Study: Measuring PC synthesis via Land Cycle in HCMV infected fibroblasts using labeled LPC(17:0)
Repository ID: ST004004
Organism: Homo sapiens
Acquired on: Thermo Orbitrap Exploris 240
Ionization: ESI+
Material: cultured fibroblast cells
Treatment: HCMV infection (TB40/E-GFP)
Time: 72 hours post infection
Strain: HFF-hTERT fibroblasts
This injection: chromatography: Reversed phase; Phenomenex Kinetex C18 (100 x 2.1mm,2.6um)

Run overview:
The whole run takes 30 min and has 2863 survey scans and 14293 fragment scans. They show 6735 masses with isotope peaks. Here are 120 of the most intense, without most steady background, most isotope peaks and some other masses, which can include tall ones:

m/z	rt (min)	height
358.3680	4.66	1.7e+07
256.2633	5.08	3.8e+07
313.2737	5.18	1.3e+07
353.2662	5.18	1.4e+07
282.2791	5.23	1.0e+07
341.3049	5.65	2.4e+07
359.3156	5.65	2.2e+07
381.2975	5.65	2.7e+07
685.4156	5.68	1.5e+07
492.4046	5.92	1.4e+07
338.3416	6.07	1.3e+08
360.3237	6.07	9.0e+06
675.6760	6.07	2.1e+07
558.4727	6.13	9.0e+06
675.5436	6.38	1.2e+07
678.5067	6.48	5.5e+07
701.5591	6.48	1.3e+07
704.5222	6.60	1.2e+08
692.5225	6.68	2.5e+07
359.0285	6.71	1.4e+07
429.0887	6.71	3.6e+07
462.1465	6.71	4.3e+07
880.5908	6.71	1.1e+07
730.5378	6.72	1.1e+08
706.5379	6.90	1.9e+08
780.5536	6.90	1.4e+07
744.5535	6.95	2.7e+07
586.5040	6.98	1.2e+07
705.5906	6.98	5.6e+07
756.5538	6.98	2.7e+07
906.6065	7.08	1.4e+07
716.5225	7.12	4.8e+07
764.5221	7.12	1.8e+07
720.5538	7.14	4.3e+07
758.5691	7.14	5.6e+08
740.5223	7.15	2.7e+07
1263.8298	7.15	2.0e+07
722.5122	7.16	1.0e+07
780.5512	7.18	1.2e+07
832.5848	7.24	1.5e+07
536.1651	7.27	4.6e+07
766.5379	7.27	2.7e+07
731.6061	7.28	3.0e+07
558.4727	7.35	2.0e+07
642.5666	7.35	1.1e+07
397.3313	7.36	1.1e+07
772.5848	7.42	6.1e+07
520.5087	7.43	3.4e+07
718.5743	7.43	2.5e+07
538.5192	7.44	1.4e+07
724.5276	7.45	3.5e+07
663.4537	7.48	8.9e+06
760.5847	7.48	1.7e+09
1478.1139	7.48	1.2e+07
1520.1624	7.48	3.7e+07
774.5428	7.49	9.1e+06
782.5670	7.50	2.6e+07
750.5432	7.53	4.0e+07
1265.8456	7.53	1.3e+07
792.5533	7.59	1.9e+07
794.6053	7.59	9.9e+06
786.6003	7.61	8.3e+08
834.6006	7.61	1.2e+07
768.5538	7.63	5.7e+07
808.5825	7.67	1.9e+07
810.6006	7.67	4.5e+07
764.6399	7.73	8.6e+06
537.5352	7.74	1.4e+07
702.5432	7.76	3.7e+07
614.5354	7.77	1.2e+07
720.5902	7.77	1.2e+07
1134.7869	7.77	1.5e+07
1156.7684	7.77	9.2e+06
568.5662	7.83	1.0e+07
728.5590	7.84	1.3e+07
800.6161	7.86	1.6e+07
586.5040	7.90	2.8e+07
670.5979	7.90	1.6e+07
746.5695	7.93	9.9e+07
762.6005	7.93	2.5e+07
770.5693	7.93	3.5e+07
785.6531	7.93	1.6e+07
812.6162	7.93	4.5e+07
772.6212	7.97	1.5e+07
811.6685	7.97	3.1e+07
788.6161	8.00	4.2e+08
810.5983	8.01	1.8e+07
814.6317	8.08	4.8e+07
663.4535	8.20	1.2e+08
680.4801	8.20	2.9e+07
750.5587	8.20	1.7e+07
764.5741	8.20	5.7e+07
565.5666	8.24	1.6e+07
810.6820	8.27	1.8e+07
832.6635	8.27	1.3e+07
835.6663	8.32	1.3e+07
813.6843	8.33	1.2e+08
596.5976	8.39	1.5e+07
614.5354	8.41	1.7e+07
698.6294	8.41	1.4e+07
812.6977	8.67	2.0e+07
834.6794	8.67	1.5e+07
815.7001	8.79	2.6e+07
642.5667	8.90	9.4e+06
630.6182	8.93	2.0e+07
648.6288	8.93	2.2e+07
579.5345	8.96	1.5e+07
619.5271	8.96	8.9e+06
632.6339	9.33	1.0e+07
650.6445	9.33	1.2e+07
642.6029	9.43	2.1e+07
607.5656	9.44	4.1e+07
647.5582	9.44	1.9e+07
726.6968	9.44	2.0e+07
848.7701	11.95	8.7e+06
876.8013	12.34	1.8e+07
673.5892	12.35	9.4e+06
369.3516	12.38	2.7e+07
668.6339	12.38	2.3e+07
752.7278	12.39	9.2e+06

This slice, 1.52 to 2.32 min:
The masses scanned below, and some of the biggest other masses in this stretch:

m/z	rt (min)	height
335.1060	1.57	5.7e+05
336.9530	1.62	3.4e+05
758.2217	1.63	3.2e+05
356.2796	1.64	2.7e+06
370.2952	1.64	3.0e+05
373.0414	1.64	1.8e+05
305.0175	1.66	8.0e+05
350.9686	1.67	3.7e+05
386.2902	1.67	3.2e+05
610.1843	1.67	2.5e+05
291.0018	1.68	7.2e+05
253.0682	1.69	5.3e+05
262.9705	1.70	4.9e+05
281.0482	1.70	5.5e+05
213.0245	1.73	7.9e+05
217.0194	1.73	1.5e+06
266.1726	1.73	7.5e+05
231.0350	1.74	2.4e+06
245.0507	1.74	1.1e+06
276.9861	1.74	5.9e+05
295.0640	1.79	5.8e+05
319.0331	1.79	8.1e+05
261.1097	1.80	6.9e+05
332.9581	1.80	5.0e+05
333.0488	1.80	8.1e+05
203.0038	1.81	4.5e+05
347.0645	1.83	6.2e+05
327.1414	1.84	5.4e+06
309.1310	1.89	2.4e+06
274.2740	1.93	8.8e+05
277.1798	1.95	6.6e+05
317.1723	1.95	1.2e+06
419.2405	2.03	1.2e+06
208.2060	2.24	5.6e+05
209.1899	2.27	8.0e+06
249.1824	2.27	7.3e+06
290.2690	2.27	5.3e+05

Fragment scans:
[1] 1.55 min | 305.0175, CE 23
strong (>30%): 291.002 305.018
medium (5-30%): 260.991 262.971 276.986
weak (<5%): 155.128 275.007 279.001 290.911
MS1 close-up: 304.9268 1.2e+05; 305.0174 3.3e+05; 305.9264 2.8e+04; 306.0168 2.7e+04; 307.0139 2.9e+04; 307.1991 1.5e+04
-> Reads as metal adduct ion. (p = 0.82)

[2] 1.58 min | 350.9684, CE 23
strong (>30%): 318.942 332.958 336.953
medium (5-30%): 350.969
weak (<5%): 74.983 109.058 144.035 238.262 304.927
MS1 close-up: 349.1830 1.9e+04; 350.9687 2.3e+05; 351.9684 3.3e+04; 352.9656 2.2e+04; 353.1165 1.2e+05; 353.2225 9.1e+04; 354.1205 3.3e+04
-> Reads as inorganic or metal-containing ion. (p = 0.80)

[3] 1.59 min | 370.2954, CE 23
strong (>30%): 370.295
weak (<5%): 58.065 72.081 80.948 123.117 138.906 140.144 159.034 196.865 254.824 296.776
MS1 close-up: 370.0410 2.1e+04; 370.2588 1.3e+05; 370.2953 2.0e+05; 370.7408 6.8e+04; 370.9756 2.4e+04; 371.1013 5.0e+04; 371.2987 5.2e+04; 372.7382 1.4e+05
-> Tentative composition C21H40NO4+. (p = 0.72) The spectrum may be mixed.
Peaks:
m/z 58.065 C3H8N+
m/z 72.081 C4H10N+
m/z 123.117 C9H15+
m/z 140.144 C9H18N+
m/z 370.295 precursor

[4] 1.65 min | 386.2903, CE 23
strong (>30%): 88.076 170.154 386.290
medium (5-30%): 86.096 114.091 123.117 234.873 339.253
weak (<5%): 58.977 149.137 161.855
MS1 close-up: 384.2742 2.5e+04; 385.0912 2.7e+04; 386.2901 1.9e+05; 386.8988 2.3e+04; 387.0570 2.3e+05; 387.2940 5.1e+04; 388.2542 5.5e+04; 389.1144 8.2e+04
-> Tentatively COC(=O)CCCCCCCCC(=O)OC1CC(C)(C)N(OC)C(C)(C)C1 or a related isomer (C21H39NO5, [M+H]+). (p = 0.52). Class: Fatty Acyls.
Peaks:
m/z 86.096 C5H12N+
m/z 88.076 C4H10NO+
m/z 114.091 C6H12NO+
m/z 123.117 C9H15+
m/z 170.154 C10H20NO+
m/z 339.253 C20H35O4+
m/z 386.290 precursor

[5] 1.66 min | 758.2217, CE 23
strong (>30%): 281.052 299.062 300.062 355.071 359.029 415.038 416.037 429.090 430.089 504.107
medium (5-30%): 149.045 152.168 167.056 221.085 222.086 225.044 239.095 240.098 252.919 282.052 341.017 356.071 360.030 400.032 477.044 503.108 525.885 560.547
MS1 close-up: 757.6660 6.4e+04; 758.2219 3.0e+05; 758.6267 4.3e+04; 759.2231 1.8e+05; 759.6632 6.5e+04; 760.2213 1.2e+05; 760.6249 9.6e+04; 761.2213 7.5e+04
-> No confident match or formula.

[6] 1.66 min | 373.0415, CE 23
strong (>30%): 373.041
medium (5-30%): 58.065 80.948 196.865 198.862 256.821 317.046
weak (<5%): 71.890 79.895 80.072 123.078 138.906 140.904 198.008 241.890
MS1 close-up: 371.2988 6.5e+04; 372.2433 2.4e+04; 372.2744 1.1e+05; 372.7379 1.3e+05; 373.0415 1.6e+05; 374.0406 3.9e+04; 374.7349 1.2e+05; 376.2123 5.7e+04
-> Reads as inorganic or metal-containing ion. (p = 0.65)

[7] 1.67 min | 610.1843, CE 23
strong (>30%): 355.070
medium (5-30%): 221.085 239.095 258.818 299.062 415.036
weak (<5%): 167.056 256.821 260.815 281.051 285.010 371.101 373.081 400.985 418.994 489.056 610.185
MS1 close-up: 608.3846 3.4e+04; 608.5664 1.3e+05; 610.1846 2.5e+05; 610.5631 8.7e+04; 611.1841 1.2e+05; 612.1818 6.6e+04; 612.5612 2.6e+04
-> Reads as siloxane background ion. (p = 0.95)

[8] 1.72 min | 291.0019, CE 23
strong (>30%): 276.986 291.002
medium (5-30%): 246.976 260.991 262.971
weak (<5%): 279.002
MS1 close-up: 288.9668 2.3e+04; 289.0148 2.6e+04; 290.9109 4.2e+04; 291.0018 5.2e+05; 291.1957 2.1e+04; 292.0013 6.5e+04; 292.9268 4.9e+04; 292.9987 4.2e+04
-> Reads as inorganic or metal-containing ion. (p = 0.80)

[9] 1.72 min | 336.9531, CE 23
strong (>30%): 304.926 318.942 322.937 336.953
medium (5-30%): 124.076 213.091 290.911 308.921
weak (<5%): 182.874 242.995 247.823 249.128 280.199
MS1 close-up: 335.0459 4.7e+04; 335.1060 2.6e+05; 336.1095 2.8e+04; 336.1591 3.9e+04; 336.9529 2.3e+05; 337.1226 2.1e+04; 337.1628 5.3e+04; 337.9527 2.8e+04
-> Reads as inorganic or metal-containing ion. (p = 0.80)

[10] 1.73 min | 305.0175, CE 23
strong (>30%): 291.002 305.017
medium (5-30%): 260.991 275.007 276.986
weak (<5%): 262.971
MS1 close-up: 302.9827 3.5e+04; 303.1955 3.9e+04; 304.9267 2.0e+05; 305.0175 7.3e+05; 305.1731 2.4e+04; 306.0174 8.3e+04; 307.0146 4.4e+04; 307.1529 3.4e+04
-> Reads as metal adduct ion. (p = 0.82)

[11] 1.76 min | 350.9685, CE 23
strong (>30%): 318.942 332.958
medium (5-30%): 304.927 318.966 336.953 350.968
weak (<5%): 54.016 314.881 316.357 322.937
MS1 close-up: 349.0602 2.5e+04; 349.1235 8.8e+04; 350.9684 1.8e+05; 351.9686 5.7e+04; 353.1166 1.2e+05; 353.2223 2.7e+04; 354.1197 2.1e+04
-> Reads as inorganic or metal-containing ion. (p = 0.80)

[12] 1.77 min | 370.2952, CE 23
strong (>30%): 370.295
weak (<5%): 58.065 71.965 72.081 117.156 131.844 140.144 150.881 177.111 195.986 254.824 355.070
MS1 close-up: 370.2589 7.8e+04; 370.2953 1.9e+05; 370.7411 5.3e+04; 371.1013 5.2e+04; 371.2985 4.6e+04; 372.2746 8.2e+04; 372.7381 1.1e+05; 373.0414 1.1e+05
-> Tentative composition C21H40NO4+.

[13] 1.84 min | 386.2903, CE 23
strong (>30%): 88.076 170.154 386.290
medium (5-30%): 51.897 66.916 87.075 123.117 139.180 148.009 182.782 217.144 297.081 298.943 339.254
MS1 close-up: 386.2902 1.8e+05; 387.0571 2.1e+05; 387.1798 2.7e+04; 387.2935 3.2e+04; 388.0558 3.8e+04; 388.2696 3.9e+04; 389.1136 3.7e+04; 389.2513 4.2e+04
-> Tentative composition C21H40NO5+. (p = 0.74).
Peaks:
m/z 88.076 C4H10NO+
m/z 123.117 C9H15+
m/z 170.154 C10H20NO+
m/z 217.144 C11H21O4+
m/z 386.290 precursor
Candidates for C21H39NO5 [M+H]+, with the chance of each:
18% COC(=O)CCCCCCCCC(=O)OC1CC(C)(C)N(OC)C(C)(C)C1
82% not listed

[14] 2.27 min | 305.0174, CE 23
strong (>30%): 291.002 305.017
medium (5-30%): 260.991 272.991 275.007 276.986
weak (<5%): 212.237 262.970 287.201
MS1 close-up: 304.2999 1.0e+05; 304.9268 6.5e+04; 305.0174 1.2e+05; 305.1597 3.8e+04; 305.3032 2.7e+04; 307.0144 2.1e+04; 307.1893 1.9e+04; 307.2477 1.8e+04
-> Reads as metal adduct ion. (p = 0.82) The spectrum may be mixed.

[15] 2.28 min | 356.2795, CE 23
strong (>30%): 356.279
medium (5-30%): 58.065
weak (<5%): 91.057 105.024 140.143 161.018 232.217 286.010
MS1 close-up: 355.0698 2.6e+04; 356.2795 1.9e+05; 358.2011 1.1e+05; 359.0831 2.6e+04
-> Tentative composition C20H38NO4+. (p = 0.70).
Peaks:
m/z 58.065 C3H8N+
m/z 140.143 C9H18N+
m/z 356.279 precursor

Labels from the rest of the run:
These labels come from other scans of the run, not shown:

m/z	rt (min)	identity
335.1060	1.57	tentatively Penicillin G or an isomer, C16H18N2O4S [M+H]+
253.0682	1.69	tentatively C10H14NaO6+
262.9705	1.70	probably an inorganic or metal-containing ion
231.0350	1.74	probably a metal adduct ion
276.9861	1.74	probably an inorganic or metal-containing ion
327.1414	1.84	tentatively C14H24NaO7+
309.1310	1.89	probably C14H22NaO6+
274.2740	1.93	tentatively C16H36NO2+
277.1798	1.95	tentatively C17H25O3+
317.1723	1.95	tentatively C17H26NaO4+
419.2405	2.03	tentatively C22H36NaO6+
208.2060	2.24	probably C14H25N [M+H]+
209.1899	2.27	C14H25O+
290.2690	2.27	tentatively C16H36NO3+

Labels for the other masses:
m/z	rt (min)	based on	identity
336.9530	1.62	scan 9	probably an inorganic or metal-containing ion
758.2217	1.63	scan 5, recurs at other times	unknown (perhaps background, or a peak's tail)
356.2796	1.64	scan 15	tentatively C20H38NO4+
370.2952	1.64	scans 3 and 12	tentatively C21H40NO4+ (the spectrum may be mixed)
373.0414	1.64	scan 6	probably an inorganic or metal-containing ion
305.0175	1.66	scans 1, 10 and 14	probably a metal adduct ion
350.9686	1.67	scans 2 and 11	probably an inorganic or metal-containing ion
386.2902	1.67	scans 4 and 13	tentatively COC(=O)CCCCCCCCC(=O)OC1CC(C)(C)N(OC)C(C)(C)C1 or an isomer, C21H39NO5 [M+H]+, usually a lab contaminant
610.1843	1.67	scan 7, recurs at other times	probably a siloxane background ion (perhaps background, or a peak's tail)
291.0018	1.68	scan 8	probably an inorganic or metal-containing ion
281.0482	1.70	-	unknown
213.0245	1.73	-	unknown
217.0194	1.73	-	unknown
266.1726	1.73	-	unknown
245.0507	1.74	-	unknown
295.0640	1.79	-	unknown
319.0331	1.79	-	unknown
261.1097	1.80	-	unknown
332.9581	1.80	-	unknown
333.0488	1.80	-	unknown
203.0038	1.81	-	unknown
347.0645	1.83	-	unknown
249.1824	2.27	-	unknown